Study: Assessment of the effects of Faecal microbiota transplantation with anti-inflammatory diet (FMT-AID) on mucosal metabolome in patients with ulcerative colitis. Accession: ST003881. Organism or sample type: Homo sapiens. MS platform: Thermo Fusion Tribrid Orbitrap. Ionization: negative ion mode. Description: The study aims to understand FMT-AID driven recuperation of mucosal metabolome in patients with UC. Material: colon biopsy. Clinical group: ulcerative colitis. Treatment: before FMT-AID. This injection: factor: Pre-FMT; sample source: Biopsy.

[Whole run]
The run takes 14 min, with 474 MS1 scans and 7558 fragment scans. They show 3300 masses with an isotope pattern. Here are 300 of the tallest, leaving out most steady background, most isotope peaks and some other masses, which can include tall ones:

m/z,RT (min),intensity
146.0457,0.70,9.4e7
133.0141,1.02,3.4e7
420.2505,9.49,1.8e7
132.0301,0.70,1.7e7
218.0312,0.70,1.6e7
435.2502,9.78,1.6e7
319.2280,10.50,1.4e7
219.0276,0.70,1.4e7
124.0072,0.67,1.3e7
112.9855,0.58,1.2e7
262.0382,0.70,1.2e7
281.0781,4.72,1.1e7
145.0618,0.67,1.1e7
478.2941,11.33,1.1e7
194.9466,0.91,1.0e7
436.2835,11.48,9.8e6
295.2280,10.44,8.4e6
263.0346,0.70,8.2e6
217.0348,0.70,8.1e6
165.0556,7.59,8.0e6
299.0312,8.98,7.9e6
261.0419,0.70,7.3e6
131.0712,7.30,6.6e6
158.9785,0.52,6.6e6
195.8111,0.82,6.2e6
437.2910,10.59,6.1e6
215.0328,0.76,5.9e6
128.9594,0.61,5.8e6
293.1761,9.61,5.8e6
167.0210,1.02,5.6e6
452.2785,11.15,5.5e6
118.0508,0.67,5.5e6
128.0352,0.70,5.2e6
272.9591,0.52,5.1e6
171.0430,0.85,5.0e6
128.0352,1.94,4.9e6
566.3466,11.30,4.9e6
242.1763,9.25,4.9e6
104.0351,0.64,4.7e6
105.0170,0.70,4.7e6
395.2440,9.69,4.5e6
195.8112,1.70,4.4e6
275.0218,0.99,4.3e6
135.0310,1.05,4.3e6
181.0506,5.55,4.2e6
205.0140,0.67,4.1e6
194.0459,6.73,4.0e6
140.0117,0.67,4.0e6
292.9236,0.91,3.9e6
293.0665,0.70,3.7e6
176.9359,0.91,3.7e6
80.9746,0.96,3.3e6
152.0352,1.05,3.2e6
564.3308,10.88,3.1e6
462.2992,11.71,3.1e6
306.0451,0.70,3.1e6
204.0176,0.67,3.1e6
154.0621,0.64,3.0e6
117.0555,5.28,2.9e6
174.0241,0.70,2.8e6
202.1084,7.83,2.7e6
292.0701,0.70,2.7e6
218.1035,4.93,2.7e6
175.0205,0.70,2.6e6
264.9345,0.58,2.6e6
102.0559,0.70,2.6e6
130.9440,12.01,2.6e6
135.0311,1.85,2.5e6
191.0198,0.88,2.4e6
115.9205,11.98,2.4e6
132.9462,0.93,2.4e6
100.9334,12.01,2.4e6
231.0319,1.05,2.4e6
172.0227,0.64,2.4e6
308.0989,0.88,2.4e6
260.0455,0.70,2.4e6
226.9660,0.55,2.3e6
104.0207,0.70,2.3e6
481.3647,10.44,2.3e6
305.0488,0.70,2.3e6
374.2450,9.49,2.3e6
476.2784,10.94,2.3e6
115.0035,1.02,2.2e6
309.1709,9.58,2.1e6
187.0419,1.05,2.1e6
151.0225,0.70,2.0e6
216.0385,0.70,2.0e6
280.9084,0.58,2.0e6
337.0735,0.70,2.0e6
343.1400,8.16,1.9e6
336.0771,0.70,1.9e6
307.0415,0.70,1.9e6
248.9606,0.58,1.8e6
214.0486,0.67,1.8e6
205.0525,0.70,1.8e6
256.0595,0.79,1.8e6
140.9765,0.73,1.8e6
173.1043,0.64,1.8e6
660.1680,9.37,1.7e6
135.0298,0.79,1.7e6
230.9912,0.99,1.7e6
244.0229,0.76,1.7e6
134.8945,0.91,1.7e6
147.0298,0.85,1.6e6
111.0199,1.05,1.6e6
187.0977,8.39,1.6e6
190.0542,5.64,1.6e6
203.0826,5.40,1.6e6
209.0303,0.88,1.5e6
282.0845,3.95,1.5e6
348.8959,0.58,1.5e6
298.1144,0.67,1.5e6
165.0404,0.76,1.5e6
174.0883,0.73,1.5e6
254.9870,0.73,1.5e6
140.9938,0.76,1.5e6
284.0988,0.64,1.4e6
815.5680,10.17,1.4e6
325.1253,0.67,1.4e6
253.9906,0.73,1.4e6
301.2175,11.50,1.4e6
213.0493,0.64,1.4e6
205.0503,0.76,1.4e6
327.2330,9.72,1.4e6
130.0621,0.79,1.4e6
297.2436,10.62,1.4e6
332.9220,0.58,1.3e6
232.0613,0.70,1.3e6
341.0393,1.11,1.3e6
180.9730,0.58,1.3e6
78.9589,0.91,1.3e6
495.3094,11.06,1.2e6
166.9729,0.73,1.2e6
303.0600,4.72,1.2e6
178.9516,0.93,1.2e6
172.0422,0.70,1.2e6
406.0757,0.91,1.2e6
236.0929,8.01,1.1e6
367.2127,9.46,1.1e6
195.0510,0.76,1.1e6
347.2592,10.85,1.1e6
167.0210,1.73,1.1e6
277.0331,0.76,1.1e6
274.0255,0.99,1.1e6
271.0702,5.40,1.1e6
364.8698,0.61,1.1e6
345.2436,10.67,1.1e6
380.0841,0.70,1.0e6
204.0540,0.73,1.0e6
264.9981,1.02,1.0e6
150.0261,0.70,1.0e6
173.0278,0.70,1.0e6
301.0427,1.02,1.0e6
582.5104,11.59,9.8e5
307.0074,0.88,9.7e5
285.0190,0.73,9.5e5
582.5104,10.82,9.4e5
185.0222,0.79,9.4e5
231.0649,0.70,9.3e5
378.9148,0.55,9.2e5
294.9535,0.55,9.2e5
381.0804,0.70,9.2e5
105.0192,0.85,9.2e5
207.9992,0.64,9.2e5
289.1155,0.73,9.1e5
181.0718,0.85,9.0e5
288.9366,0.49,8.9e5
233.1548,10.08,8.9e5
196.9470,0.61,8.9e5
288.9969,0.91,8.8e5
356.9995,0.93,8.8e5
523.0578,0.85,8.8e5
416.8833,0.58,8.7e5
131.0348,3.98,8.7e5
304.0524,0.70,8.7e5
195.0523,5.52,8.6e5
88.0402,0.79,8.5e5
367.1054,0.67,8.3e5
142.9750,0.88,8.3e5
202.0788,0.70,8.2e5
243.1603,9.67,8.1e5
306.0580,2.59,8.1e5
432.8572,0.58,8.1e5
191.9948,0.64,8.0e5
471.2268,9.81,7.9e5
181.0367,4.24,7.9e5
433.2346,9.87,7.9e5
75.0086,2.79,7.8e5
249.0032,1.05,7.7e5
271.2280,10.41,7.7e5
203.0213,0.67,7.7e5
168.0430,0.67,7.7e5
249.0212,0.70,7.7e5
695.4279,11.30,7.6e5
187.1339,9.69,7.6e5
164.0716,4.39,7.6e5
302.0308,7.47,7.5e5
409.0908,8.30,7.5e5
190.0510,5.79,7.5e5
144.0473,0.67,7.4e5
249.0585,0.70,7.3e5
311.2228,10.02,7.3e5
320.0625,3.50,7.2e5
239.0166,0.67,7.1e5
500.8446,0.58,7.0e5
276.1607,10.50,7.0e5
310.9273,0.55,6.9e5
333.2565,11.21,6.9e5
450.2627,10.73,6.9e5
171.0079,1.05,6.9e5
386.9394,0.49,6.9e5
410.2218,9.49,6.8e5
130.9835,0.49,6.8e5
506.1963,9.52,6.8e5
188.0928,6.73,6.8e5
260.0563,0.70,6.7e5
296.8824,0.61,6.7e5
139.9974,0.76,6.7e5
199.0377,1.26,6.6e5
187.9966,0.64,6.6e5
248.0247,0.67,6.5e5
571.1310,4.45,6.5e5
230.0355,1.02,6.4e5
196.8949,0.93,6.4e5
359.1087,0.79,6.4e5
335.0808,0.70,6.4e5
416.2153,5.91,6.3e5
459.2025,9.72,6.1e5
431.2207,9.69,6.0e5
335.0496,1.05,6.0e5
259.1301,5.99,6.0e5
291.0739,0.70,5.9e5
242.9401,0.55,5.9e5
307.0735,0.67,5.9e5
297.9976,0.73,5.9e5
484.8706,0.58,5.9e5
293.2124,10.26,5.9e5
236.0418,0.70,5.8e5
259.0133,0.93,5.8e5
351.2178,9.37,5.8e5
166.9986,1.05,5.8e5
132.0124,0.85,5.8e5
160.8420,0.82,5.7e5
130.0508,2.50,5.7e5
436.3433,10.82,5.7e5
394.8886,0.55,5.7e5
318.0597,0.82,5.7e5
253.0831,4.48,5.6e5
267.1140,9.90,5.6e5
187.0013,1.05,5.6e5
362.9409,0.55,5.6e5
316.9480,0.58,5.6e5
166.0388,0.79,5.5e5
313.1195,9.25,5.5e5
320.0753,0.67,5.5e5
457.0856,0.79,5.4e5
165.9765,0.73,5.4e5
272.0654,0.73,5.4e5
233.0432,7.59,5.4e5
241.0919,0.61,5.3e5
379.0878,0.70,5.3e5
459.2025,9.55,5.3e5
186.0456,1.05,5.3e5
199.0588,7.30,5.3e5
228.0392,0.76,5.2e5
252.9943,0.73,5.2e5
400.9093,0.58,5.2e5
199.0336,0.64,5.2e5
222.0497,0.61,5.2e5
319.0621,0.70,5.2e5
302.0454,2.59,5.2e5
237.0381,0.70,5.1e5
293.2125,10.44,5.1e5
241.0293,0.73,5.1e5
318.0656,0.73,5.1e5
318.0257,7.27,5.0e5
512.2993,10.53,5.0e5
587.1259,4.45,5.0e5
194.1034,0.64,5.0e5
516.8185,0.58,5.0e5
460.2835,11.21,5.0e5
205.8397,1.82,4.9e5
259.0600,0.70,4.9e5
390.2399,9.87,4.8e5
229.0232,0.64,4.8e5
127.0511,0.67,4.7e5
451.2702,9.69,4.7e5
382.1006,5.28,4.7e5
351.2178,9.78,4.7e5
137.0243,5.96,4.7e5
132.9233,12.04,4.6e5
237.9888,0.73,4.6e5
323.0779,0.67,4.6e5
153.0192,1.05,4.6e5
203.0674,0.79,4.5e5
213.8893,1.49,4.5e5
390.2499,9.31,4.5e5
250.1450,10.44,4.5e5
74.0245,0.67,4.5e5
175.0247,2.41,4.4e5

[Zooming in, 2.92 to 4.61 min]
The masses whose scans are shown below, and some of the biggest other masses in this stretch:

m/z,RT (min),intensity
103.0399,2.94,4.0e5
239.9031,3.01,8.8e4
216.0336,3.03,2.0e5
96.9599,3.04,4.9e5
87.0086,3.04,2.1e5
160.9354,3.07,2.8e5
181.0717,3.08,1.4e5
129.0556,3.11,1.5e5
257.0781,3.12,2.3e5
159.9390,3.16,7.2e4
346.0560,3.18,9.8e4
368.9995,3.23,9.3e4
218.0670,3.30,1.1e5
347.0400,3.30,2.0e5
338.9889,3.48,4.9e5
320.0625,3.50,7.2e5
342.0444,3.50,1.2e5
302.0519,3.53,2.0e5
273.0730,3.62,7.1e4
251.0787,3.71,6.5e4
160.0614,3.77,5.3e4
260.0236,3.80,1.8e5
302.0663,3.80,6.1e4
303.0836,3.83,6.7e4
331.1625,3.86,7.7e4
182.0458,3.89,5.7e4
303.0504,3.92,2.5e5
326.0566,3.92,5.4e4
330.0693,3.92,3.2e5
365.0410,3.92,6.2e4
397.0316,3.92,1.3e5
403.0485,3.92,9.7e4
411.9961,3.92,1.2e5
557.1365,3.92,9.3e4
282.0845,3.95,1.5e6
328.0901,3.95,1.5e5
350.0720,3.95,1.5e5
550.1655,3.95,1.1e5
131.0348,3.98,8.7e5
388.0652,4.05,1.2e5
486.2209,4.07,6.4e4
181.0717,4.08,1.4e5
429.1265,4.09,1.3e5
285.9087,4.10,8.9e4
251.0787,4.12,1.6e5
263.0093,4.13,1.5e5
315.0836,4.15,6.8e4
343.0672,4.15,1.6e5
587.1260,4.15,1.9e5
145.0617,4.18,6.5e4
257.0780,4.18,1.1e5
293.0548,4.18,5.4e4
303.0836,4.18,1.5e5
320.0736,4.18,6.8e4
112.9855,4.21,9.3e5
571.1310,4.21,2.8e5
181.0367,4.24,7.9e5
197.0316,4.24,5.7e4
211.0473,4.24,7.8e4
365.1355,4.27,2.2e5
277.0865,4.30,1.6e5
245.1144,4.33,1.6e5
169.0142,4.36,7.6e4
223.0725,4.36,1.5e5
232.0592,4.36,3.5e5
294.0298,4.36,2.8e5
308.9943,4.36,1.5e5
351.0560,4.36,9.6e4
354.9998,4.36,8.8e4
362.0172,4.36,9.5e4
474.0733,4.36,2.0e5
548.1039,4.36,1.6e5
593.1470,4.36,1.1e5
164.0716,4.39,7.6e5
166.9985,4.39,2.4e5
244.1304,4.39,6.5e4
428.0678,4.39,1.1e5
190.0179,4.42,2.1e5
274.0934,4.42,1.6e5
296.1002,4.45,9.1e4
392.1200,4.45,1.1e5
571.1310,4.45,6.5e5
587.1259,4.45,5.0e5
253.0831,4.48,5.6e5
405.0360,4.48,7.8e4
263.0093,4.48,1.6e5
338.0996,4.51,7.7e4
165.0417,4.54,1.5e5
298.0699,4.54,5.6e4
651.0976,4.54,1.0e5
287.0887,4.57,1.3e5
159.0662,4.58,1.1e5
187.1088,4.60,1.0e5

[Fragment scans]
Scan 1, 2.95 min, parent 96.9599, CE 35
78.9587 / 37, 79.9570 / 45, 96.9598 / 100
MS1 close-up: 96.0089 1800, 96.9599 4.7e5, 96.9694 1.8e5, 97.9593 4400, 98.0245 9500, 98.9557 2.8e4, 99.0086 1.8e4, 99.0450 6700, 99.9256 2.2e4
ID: Composition HO4S-; not identified further. Possibly formed in the source. Estimated probability 0.94.

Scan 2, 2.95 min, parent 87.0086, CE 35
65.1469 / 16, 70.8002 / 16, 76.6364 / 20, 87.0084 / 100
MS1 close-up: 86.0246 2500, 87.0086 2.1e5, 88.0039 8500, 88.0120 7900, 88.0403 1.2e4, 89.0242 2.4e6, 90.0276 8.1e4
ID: Composition C3H3O3-; not identified further. Possibly formed in the source.

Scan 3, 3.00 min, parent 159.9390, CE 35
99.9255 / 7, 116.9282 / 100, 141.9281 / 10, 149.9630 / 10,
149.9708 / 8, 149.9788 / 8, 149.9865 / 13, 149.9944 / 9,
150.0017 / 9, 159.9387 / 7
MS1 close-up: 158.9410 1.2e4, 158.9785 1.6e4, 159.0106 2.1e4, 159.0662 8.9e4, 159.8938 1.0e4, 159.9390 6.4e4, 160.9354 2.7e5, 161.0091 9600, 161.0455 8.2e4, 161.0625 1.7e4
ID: Likely inorganic or metal-containing ion. Estimated probability 0.80.

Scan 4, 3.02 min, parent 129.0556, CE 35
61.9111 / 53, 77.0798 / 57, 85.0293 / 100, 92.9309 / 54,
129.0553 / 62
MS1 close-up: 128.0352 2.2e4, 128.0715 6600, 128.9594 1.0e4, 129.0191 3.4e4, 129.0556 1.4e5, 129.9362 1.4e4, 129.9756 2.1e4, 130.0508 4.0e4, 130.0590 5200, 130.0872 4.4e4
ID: Best ion formula, uncertain: C6H9O3-. Some main peaks are unassigned, so the spectrum may be mixed.

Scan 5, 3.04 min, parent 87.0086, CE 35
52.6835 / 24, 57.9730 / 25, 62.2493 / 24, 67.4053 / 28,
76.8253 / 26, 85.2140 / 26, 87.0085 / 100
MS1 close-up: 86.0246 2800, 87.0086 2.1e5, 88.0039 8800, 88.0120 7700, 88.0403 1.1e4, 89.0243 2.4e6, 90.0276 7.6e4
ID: Best ion formula, uncertain: C3H3O3-. Another ion of the same compound would help confirm this. Some main peaks are unassigned, so the spectrum may be mixed.

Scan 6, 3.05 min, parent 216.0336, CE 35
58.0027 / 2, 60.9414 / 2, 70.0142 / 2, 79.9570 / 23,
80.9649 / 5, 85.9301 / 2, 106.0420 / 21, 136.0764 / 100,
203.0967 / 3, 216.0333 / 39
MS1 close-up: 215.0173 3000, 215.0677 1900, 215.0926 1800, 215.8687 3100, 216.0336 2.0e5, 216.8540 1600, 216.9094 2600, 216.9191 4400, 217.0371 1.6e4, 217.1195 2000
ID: [M-H]- of C8H11NO4S, probably Tyramine O-sulfate, NCCc1ccc(OS(=O)(=O)O)cc1. Estimated probability 0.73. Class: Organic sulfuric acids and derivatives.
Structure candidates for C8H11NO4S [M-H]-, most likely first:
  Tyramine O-sulfate, NCCc1ccc(OS(=O)(=O)O)cc1 0.73
  m-tyramine sulfate, NCCc1cccc(OS(=O)(=O)O)c1 0.04
  other 0.23
Assigned peaks:
  80.9649: HO3S-
  106.0420: C7H6O-•
  136.0764: C8H10NO- from *Oc1ccc(CCN)cc1
  216.0333: C8H10NO4S- (precursor)

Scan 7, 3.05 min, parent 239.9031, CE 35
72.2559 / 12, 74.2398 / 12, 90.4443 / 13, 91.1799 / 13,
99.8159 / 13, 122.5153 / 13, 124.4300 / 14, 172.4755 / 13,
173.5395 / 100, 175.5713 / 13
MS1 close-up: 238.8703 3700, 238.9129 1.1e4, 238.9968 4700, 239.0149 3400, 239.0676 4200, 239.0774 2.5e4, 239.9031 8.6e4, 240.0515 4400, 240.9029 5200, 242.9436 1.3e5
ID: Likely inorganic or metal-containing ion. A better scan would help confirm this. Estimated probability 0.78.

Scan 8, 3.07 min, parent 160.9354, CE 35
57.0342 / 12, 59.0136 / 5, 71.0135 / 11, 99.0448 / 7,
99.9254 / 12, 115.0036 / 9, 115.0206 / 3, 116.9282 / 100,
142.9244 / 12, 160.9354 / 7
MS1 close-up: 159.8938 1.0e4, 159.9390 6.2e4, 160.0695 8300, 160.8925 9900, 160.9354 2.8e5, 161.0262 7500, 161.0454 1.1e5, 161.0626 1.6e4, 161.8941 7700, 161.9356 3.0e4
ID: Probably not a sample metabolite as such: iron adduct ion, FeCH3N3OS-. Estimated probability 0.95.

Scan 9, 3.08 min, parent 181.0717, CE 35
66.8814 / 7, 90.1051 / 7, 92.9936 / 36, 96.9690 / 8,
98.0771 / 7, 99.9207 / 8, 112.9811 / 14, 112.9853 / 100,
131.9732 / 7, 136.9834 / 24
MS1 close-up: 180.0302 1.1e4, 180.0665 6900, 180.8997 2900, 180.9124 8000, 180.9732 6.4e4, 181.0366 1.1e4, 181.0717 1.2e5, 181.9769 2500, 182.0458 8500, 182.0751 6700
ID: Best ion formula, uncertain: C6H13O6-. A better scan would help confirm this. Some main peaks are unassigned, so the spectrum may be mixed.

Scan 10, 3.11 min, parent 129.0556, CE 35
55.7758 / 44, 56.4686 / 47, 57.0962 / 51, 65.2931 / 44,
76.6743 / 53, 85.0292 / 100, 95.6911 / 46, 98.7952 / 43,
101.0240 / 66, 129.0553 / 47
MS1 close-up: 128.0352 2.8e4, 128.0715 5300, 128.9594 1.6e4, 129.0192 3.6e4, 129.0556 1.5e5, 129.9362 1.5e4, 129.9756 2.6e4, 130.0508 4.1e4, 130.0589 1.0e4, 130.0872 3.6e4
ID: Best ion formula, uncertain: C6H9O3-. A better scan would help confirm this. Some main peaks are unassigned, so the spectrum may be mixed.

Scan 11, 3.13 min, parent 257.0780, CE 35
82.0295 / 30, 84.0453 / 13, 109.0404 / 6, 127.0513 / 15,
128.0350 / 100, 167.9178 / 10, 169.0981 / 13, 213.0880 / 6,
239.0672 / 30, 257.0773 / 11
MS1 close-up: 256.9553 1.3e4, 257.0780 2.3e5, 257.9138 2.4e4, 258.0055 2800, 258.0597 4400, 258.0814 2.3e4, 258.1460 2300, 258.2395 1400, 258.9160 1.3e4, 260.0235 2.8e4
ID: Composition C10H13N2O6-; not identified further. Estimated probability 1.00. Class: Carboxylic acids and derivatives.
Assigned peaks:
  82.0295: C4H4NO-
  84.0453: C4H6NO-
  109.0404: C5H5N2O-
  127.0513: C5H7N2O2-
  128.0350: C5H6NO3-
  169.0981: C8H13N2O2-
  213.0880: C9H13N2O4-
  239.0672: C10H11N2O5-
  257.0773: C10H13N2O6- (precursor)

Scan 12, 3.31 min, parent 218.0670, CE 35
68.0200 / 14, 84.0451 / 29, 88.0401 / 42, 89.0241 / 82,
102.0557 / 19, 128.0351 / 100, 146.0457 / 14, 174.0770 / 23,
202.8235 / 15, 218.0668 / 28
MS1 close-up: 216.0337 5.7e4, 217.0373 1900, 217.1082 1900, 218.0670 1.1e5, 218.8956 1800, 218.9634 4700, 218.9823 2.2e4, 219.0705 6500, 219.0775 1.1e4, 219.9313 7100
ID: Composition C8H12NO6-; not identified further. Estimated probability 0.98. Class: Carboxylic acids and derivatives.
Assigned peaks:
  84.0451: C4H6NO-
  88.0401: C3H6NO2-
  89.0241: C3H5O3-
  102.0557: C4H8NO2-
  128.0351: C5H6NO3-
  146.0457: C5H8NO4-
  174.0770: C7H12NO4-
  218.0668: C8H12NO6- (precursor)

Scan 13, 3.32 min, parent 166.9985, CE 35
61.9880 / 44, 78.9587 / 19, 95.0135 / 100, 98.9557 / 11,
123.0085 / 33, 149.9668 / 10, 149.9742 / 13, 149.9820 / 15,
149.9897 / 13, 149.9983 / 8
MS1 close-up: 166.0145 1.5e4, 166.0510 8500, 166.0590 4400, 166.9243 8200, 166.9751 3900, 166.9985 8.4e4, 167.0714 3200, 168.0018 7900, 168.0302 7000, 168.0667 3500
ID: Composition C7H3O5-; not identified further. A better scan would help confirm this. Estimated probability 0.96.
Assigned peaks:
  95.0135: C5H3O2-

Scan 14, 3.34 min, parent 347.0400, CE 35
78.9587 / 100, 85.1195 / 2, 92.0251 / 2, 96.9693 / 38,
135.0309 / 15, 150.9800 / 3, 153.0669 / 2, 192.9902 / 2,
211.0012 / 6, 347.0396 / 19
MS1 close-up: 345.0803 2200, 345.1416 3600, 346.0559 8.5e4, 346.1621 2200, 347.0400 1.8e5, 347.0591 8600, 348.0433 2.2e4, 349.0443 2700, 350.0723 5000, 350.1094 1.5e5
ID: Level 2: Inosine-5'-monophosphate | C10H13N4O8P | [M-H]- | O=c1[nH]cnc2c1ncn2C1OC(COP(=O)(O)O)C(O)C1O. Class: Nucleosides, nucleotides, and analogues > Purine nucleotides.
Assigned peaks:
  78.9587: O3P- metaphosphate
  92.0251: C4H2N3-
  96.9693: H2O4P- dihydrogen phosphate
  135.0309: C5H3N4O- from *n1cnc2c(=O)[nH]cnc21
  150.9800: C3H4O5P-
  347.0396: C10H12N4O8P- (precursor)

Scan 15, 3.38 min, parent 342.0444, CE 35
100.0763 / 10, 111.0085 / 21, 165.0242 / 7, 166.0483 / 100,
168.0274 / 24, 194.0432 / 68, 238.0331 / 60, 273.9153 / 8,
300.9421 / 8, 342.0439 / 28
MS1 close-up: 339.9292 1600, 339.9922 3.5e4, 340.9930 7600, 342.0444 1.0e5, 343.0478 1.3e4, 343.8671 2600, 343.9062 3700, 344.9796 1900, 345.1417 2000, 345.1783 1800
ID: C11H13NNaO10-; most likely C11H15NO10 as [M+Na-2H]-. No structure assigned. Estimated probability 0.93. Class: Carboxylic acids and derivatives. Another ion of the same compound would help confirm this.
Assigned peaks:
  100.0763: C5H10NO-
  111.0085: C5H3O3-
  166.0483: C6H9NNaO3-
  168.0274: C5H7NNaO4-
  194.0432: C7H9NNaO4-
  238.0331: C8H9NNaO6-
  342.0439: C11H13NNaO10- (precursor)

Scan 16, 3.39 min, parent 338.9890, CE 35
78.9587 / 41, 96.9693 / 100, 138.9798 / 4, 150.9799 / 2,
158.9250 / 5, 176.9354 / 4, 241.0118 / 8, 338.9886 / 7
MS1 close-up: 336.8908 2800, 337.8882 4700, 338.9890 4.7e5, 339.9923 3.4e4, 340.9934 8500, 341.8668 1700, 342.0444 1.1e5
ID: C6H13O12P2-; most likely C6H14O12P2 as [M-H]-. No structure assigned. Estimated probability 0.99. Class: Organooxygen compounds.
Assigned peaks:
  78.9587: O3P-
  96.9693: H2O4P-
  138.9798: C2H4O5P-
  241.0118: C6H10O8P-
  338.9886: C6H13O12P2- (precursor)

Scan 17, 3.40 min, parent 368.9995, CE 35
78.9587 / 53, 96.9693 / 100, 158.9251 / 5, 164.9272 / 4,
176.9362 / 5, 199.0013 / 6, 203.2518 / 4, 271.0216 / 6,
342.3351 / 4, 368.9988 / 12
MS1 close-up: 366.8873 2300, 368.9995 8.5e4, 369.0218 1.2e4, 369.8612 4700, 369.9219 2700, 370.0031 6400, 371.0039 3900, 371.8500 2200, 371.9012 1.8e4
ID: C7H15O13P2-; most likely C7H16O13P2 as [M-H]-. No structure assigned. Estimated probability 0.98. Class: Organooxygen compounds.
Structure candidates for C7H16O13P2 [M-H]-, most likely first:
  sedoheptulose 1,7-bisphosphate, O=C(COP(=O)(O)O)C(O)C(O)C(O)C(O)COP(=O)(O)O 0.15
  O=P(O)(O)OCC1OC(O)(COP(=O)(O)O)C(O)C(O)C1O (in silico) 0.09
  O=C(CO)C(O)C(O)C(O)C(O)COP(=O)(O)OP(=O)(O)O 0.06
  glycero-manno-heptose 1,7-bisphosphate, O=P(O)(O)OCC(O)C1OC(OP(=O)(O)O)C(O)C(O)C1O 0.04
  other 0.66
Assigned peaks:
  78.9587: O3P-
  96.9693: H2O4P-
  199.0013: C4H8O7P-
  271.0216: C7H12O9P-
  368.9988: C7H15O13P2- (precursor)

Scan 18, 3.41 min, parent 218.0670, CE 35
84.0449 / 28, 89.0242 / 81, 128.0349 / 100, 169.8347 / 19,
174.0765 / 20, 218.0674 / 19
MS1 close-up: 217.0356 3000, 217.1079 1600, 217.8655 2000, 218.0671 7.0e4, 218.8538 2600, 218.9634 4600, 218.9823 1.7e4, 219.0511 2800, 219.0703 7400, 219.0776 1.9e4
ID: Composition C8H12NO6-; not identified further. Estimated probability 0.98. Class: Carboxylic acids and derivatives.
Assigned peaks:
  84.0449: C4H6NO-
  89.0242: C3H5O3-
  128.0349: C5H6NO3-
  174.0765: C7H12NO4-
  218.0674: C8H12NO6- (precursor)

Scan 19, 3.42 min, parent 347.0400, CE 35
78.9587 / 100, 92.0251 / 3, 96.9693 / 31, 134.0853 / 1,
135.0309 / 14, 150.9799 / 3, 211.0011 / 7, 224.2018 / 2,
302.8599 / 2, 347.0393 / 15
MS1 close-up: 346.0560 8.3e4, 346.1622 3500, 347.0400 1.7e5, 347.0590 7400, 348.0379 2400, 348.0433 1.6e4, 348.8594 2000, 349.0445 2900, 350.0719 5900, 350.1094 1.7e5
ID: Level 2: Inosine-5'-monophosphate | C10H13N4O8P | [M-H]- | O=c1[nH]cnc2c1ncn2C1OC(COP(=O)(O)O)C(O)C1O. Class: Nucleosides, nucleotides, and analogues / Purine nucleotides.
Assigned peaks:
  78.9587: O3P- metaphosphate
  92.0251: C4H2N3-
  96.9693: H2O4P- dihydrogen phosphate
  135.0309: C5H3N4O- from *n1cnc2c(=O)[nH]cnc21
  150.9799: C3H4O5P-
  211.0011: C5H8O7P- from *C1OC(COP(=O)(O)O)C(O)C1O
  347.0393: C10H12N4O8P- (precursor)

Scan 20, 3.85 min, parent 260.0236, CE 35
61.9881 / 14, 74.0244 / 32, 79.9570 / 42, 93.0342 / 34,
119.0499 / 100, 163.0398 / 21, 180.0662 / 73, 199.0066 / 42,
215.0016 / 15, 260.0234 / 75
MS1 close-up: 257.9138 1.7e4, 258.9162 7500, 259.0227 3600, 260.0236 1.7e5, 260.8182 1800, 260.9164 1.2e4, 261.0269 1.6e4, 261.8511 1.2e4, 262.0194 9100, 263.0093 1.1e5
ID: Composition C9H10NO6S-; not identified further. Estimated probability 1.00. Class: Carboxylic acids and derivatives.
Assigned peaks:
  74.0244: C2H4NO2-
  93.0342: C6H5O-
  119.0499: C8H7O-
  163.0398: C9H7O3-
  180.0662: C9H10NO3-
  199.0066: C8H7O4S-
  215.0016: C8H7O5S-
  260.0234: C9H10NO6S- (precursor)

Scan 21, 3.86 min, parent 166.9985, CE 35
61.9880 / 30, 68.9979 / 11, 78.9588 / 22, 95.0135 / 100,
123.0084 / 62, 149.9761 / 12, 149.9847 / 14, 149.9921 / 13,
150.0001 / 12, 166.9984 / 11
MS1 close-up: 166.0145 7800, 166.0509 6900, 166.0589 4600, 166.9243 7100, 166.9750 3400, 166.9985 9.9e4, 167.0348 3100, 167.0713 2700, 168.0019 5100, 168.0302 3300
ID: Composition C7H3O5-; not identified further. A better scan would help confirm this. Estimated probability 0.96.
Assigned peaks:
  68.9979: C3HO2-
  95.0135: C5H3O2-
  166.9984: C7H3O5- (precursor)

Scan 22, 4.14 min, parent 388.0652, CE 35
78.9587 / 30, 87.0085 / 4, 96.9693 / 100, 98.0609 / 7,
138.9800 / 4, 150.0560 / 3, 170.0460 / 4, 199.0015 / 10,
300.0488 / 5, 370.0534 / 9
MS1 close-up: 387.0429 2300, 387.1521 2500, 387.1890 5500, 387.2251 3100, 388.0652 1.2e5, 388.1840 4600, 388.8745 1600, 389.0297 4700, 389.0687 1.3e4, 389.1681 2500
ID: Tentatively 5-N-Acetyl-9-O-phospho-neuraminic acid, CC(=O)NC1C(O)CC(O)(C(=O)O)OC1C(O)C(O)COP(=O)(O)O (C11H20NO12P, [M-H]-). Estimated probability 0.69. Class: Organooxygen compounds.
Structure candidates for C11H20NO12P [M-H]-, most likely first:
  5-N-Acetyl-9-O-phospho-neuraminic acid, CC(=O)NC1C(O)CC(O)(C(=O)O)OC1C(O)C(O)COP(=O)(O)O 0.69
  CC(=O)NC(C(O)CC(=O)C(=O)O)C(O)C(O)C(O)COP(=O)(O)O 0.14
  other 0.17
Assigned peaks:
  78.9587: O3P-
  96.9693: H2O4P-
  98.0609: C5H8NO-
  199.0015: C4H8O7P-
  300.0488: C8H15NO9P-
  370.0534: C11H17NO11P-

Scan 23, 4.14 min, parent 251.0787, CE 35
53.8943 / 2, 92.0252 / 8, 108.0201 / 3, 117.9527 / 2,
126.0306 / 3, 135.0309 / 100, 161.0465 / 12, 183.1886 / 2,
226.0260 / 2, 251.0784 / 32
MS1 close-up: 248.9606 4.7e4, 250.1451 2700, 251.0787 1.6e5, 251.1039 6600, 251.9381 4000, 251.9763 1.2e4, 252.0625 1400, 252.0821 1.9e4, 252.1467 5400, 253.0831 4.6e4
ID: Level 2: Deoxyinosine | C10H12N4O4 | [M-H]- | O=c1[nH]cnc2c1ncn2C1CC(O)C(CO)O1 Regioisomers cannot be ruled out by MS2. Class: Purine nucleosides.
Assigned peaks:
  92.0252: C4H2N3-
  108.0201: C4H2N3O-
  126.0306: C4H4N3O2-
  135.0309: C5H3N4O- from *n1cnc2c(=O)[nH]cnc21
  161.0465: C7H5N4O-
  251.0784: C10H11N4O4- (precursor)

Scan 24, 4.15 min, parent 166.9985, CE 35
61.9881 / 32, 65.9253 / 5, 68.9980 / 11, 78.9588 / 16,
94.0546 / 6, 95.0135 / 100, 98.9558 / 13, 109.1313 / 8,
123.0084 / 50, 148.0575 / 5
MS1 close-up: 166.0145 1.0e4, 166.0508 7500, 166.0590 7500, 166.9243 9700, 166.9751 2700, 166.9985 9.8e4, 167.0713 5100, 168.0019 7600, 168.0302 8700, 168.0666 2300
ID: Composition C7H3O5-; not identified further. A better scan would help confirm this. Estimated probability 0.97.
Assigned peaks:
  68.9980: C3HO2-
  95.0135: C5H3O2-

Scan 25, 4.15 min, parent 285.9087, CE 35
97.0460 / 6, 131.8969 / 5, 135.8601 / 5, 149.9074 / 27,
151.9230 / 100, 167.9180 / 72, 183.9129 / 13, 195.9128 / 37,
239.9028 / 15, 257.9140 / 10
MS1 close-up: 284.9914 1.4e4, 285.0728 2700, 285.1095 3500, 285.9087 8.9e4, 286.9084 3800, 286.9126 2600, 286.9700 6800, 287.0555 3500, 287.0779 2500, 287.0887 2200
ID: Likely inorganic or metal-containing ion. Estimated probability 0.80.

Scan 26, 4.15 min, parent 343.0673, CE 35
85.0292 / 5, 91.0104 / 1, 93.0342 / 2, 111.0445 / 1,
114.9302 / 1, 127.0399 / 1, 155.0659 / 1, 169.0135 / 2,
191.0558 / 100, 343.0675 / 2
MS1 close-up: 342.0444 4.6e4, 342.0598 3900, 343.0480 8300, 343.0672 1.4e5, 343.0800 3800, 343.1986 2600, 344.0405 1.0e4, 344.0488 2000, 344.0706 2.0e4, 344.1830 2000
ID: C14H15O10-; most likely C14H16O10 as [M-H]-. No structure assigned. Estimated probability 0.98. Class: Organooxygen compounds.
Structure candidates for C14H16O10 [M-H]-, most likely first:
  O=C(OC1(C(=O)O)CC(O)C(O)C(O)C1)c1cc(O)c(O)c(O)c1 0.16
  Theogallin, O=C(OC1CC(O)(C(=O)O)CC(O)C1O)c1cc(O)c(O)c(O)c1 0.15
  other 0.69
Assigned peaks:
  85.0292: C4H5O2-
  191.0558: C7H11O6-
  343.0675: C14H15O10- (precursor)

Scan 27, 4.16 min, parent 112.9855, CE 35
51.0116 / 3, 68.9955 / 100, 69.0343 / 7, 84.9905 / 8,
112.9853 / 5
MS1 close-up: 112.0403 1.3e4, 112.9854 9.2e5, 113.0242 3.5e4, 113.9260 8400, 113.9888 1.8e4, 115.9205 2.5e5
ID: [M-H]- of C2HF3O2, probably Trifluoroacetic acid, O=C(O)C(F)(F)F. Estimated probability 0.81. Class: Carboxylic acids and derivatives.
Structure candidates for C2HF3O2 [M-H]-, most likely first:
  Trifluoroacetic acid, O=C(O)C(F)(F)F 0.81
  other 0.19
Assigned peaks:
  68.9955: CF3-
  84.9905: CF3O-
  112.9853: C2F3O2- (precursor)

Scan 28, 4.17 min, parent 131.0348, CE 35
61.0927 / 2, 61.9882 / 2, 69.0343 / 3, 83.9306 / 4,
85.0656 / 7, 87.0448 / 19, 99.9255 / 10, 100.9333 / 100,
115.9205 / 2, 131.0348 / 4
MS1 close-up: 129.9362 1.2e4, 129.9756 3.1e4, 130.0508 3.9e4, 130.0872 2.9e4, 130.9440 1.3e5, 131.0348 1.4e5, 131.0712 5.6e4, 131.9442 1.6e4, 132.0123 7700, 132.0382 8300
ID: Composition C5H7O4-; not identified further. A better scan would help confirm this. Some main peaks are unassigned, so the spectrum may be mixed. The spectrum may be mixed.

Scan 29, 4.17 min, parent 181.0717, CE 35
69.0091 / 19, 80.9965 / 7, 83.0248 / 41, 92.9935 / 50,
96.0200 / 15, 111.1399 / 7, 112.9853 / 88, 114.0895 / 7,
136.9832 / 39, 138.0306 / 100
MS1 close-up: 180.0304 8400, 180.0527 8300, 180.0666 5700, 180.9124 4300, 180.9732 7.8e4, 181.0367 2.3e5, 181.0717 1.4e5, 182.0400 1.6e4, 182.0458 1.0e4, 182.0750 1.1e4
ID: Best ion formula, uncertain: C6H13O6-. A better scan would help confirm this. Some main peaks are unassigned, so the spectrum may be mixed. The spectrum may be mixed.

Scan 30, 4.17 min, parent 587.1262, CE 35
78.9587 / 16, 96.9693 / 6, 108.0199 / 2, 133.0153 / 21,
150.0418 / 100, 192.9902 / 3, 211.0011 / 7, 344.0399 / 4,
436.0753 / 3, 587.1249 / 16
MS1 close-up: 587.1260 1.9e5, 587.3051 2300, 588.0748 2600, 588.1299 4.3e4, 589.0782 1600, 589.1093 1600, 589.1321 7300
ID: [M-H]- of C19H25N8O12P; a weak lead is Nc1ccn(C2OC(COP(=O)(O)OC3C(CO)OC(n4cnc5c(=O)[nH]c(N)nc54)C3O)C(O)C2O)c(=O)n1 or something close to it. Estimated probability 0.52.
Structure candidates for C19H25N8O12P [M-H]-, most likely first:
  Nc1ccn(C2OC(COP(=O)(O)OC3C(CO)OC(n4cnc5c(=O)[nH]c(N)nc54)C3O)C(O)C2O)c(=O)n1 0.42
  Nc1ccn(C2OC(CO)C(OP(=O)(O)OCC3OC(n4cnc5c(=O)[nH]c(N)nc54)C(O)C3O)C2O)c(=O)n1 0.24
  N=c1ccn(C2OC(CO)C(O)C2OP(=O)(O)OCC2OC(n3cnc4c(O)nc(=N)[nH]c43)C(O)C2O)c(O)n1 0.08
  Nc1ccn(C2OC(COP(=O)(O)OC3C(O)C(CO)OC3n3cnc4c(=O)[nH]c(N)nc43)C(O)C2O)c(=O)n1 0.04
  Nc1ccn(C2OC(COP(=O)(O)OCC3OC(n4cnc5c(=O)[nH]c(N)nc54)C(O)C3O)C(O)C2O)c(=O)n1 0.04
  other 0.18
Assigned peaks:
  78.9587: O3P-
  96.9693: H2O4P-
  150.0418: C5H4N5O-
  211.0011: C5H8O7P-
  587.1249: C19H24N8O12P- (precursor)

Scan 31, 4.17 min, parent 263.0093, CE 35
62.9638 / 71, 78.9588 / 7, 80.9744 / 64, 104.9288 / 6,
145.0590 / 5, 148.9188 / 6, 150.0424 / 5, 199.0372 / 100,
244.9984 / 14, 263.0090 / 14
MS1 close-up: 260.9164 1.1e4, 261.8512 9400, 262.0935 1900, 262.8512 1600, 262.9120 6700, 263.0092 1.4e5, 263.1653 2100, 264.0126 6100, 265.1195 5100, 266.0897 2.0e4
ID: Best ion formula, uncertain: C5H13O8P2-. Estimated probability 0.89.
Assigned peaks:
  78.9588: O3P-
  80.9744: H2O3P-
  244.9984: C5H11O7P2-
  263.0090: C5H13O8P2- (precursor)

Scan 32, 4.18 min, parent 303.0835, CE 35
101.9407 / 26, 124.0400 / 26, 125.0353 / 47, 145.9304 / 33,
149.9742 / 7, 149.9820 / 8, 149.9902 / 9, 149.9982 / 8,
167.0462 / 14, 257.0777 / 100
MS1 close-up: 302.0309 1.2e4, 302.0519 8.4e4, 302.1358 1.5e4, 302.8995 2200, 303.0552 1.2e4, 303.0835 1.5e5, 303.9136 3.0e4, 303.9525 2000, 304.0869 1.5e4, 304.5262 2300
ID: Composition C11H15N2O8-; not identified further. Estimated probability 1.00. Class: Pyrimidine nucleosides.
Assigned peaks:
  124.0400: C6H6NO2-
  125.0353: C5H5N2O2-
  167.0462: C7H7N2O3-
  257.0777: C10H13N2O6-

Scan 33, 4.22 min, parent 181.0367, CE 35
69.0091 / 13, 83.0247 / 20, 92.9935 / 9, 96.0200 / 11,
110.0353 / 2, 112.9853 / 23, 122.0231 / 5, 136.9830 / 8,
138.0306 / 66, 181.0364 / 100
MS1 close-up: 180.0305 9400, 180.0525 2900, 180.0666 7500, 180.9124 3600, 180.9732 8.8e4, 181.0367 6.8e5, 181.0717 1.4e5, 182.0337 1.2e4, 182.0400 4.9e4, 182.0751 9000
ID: Composition C6H5N4O3-; not identified further. Estimated probability 0.98.
Assigned peaks:
  69.0091: C2HN2O-
  83.0247: C3H3N2O-
  96.0200: C3H2N3O-
  138.0306: C5H4N3O2-
  181.0364: C6H5N4O3- (precursor)

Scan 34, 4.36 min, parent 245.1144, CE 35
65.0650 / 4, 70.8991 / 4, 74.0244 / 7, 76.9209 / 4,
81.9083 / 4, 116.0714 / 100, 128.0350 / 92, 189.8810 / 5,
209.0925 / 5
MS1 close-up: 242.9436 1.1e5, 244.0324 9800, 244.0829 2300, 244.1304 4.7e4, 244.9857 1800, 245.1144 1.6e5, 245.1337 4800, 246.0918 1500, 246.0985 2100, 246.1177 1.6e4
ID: Composition C10H17N2O5-; not identified further. Estimated probability 1.00. Class: Carboxylic acids and derivatives.
Assigned peaks:
  74.0244: C2H4NO2-
  116.0714: C5H10NO2-
  128.0350: C5H6NO3-
  209.0925: C10H13N2O3-

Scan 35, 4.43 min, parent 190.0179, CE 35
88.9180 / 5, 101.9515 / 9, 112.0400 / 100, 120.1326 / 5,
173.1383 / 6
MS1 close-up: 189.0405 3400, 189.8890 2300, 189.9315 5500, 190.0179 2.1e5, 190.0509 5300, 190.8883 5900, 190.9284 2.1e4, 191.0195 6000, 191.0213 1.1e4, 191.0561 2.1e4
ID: C6H8NO4S-; most likely C6H9NO4S as [M-H]-. No structure assigned. Estimated probability 0.85. Class: Carboxylic acids and derivatives.
Assigned peaks:
  112.0400: C5H6NO2-

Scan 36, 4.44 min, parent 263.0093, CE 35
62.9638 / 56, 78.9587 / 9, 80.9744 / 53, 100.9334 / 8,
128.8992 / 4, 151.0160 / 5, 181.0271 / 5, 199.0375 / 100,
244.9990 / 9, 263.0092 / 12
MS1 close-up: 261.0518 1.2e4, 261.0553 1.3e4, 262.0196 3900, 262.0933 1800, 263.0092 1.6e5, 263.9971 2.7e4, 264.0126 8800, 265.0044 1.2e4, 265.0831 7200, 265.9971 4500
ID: Best ion formula, uncertain: C5H13O8P2-. Estimated probability 0.89.
Assigned peaks:
  78.9587: O3P-
  80.9744: H2O3P-
  151.0160: C4H8O4P-
  181.0271: C5H10O5P-
  263.0092: C5H13O8P2- (precursor)

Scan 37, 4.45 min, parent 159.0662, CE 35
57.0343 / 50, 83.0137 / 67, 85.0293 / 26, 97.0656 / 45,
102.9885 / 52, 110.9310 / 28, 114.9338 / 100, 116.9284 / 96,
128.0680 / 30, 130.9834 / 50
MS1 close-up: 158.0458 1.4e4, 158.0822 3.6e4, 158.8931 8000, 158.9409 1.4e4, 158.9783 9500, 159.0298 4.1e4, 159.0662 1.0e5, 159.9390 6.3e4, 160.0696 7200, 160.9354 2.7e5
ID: Composition C7H11O4-; not identified further. A better scan would help confirm this. Some main peaks are unassigned, so the spectrum may be mixed.

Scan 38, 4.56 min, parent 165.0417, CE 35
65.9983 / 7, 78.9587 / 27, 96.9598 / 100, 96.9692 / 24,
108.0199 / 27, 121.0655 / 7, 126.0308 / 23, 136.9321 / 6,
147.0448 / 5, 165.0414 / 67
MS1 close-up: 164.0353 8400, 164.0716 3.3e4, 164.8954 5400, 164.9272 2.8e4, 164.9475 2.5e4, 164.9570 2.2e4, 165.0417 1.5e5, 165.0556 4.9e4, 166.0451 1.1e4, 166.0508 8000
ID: Composition C6H5N4O2-; not identified further. Some main peaks are unassigned, so the spectrum may be mixed.

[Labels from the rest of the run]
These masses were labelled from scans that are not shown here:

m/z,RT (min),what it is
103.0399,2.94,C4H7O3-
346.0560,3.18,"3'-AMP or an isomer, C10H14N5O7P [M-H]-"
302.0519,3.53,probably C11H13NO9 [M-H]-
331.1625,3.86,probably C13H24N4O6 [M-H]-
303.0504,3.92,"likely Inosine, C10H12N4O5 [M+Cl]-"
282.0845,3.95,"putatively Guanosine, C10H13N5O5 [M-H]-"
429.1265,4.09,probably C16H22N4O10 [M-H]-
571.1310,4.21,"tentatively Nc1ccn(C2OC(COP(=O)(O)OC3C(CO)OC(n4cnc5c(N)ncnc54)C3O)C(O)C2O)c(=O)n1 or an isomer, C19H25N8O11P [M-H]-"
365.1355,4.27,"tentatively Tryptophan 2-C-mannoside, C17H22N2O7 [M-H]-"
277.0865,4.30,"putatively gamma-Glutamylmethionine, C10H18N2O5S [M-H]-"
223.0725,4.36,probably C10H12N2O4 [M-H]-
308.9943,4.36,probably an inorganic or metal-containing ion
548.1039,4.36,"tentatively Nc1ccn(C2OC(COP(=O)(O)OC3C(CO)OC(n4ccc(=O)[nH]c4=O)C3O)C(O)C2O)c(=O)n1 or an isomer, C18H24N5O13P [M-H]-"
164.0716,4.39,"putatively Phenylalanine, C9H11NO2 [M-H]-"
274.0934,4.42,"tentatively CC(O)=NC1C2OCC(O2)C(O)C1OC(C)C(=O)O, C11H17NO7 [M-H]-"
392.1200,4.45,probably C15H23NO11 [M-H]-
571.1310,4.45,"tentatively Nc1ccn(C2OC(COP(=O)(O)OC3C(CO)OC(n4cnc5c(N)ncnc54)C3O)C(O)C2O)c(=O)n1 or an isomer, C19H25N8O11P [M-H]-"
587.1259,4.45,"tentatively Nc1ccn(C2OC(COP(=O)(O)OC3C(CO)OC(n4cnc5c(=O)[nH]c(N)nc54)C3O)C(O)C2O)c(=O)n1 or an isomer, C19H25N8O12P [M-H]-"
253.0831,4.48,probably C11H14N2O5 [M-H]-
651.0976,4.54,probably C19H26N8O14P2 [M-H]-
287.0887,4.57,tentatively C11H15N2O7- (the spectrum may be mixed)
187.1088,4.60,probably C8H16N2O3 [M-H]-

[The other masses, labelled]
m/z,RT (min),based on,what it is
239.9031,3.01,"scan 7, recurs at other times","probably an inorganic or metal-containing ion (perhaps background, or a peak's tail)"
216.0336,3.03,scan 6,"likely Tyramine O-sulfate, C8H11NO4S [M-H]-"
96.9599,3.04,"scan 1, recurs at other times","probably HO4S- (perhaps background, or a peak's tail)"
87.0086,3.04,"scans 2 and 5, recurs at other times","probably C3H3O3- (perhaps background, or a peak's tail)"
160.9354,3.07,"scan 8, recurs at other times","probably an iron adduct ion (perhaps background, or a peak's tail)"
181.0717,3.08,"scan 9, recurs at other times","tentatively C6H13O6- (the spectrum may be mixed) (perhaps background, or a peak's tail)"
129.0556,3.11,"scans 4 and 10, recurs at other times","tentatively C6H9O3- (the spectrum may be mixed) (perhaps background, or a peak's tail)"
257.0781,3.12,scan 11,C10H13N2O6-
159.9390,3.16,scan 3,probably an inorganic or metal-containing ion
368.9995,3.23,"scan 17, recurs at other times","probably C7H16O13P2 [M-H]- (perhaps background, or a peak's tail)"
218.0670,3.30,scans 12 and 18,C8H12NO6-
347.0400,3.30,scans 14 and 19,"putatively Inosine-5'-monophosphate, C10H13N4O8P [M-H]-"
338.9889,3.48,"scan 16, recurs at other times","probably C6H14O12P2 [M-H]- (perhaps background, or a peak's tail)"
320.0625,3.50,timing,probably [M-H]- of the molecule that gives 342.0444 (C11H15NO10)
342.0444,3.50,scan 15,probably C11H15NO10 [M+Na-2H]-
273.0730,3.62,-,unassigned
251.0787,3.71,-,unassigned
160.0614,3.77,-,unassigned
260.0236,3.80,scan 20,C9H10NO6S-
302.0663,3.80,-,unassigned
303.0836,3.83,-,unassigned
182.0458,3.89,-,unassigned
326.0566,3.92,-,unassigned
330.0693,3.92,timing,probably [M+NO3]- of the molecule that gives 303.0504 (likely Inosine)
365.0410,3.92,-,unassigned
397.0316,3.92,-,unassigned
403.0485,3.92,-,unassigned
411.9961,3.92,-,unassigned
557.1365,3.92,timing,probably [2M+Na-2H]- of the molecule that gives 303.0504 (likely Inosine)
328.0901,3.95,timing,probably [M+HCOO]- of the molecule that gives 282.0845 (putatively Guanosine)
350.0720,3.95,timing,probably [M-H+HCOONa]- of the molecule that gives 282.0845 (putatively Guanosine)
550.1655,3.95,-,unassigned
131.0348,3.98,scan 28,probably C5H7O4- (the spectrum may be mixed)
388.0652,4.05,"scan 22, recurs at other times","tentatively 5-N-Acetyl-9-O-phospho-neuraminic acid, C11H20NO12P [M-H]- (perhaps background, or a peak's tail)"
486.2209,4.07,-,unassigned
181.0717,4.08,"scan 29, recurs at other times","tentatively C6H13O6- (the spectrum may be mixed) (perhaps background, or a peak's tail)"
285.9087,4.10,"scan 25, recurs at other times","probably an inorganic or metal-containing ion (perhaps background, or a peak's tail)"
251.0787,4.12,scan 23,"putatively Deoxyinosine, C10H12N4O4 [M-H]-"
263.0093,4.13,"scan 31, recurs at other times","tentatively C5H13O8P2- (perhaps background, or a peak's tail)"
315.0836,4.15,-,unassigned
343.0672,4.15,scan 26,probably C14H16O10 [M-H]-
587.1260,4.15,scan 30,"tentatively Nc1ccn(C2OC(COP(=O)(O)OC3C(CO)OC(n4cnc5c(=O)[nH]c(N)nc54)C3O)C(O)C2O)c(=O)n1 or an isomer, C19H25N8O12P [M-H]-"
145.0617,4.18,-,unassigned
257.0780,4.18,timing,probably [M-H]- of the molecule that gives 303.0836 (C10H14N2O6)
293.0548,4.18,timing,probably [M+Cl]- of the molecule that gives 303.0836 (C10H14N2O6)
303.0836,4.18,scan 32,"C11H15N2O8-, which with 257.0780, 293.0548 and 320.0736 fits [M+HCOO]- of C10H14N2O6"
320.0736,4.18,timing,probably [M+NO3]- of the molecule that gives 303.0836 (C10H14N2O6)
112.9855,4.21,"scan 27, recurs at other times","likely Trifluoroacetic acid, C2HF3O2 [M-H]-, usually a lab contaminant (perhaps background, or a peak's tail)"
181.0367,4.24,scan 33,C6H5N4O3-
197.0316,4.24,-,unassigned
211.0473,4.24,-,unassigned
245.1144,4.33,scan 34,C10H17N2O5-
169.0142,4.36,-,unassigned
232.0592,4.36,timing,probably [M-H+HCOONa]- of the molecule that gives 164.0716 (putatively Phenylalanine)
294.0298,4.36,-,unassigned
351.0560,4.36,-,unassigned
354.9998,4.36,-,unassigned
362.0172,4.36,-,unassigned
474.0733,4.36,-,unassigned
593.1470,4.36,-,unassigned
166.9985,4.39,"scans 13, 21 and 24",probably C7H3O5-
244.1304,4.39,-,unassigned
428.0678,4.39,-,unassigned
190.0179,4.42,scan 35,probably C6H9NO4S [M-H]-
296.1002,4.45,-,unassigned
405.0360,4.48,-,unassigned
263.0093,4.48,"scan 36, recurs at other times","tentatively C5H13O8P2- (perhaps background, or a peak's tail)"
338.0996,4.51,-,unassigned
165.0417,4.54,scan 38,probably C6H5N4O2- (the spectrum may be mixed)
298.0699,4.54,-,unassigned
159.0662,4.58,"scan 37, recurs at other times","probably C7H11O4- (the spectrum may be mixed) (perhaps background, or a peak's tail)"

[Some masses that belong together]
- At 3.50 min, 2 masses probably come from one molecule, C11H15NO10: 342.0444 [M+Na-2H]- and 320.0625 [M-H]-.
- At 3.92 min, 3 masses probably come from one molecule, likely Inosine (C10H12N4O5): 303.0504 [M+Cl]-, 330.0693 [M+NO3]- and 557.1365 [2M+Na-2H]-.
- At 3.95 min, 3 masses probably come from one molecule, putatively Guanosine (C10H13N5O5): 282.0845 [M-H]-, 328.0901 [M+HCOO]- and 350.0720 [M-H+HCOONa]-.
- At 4.18 min, 4 masses probably come from one molecule, C10H14N2O6: 303.0836 [M+HCOO]-, 257.0780 [M-H]-, 293.0548 [M+Cl]- and 320.0736 [M+NO3]-.
- At 4.39 min, 2 masses probably come from one molecule, putatively Phenylalanine (C9H11NO2): 164.0716 [M-H]- and 232.0592 [M-H+HCOONa]-.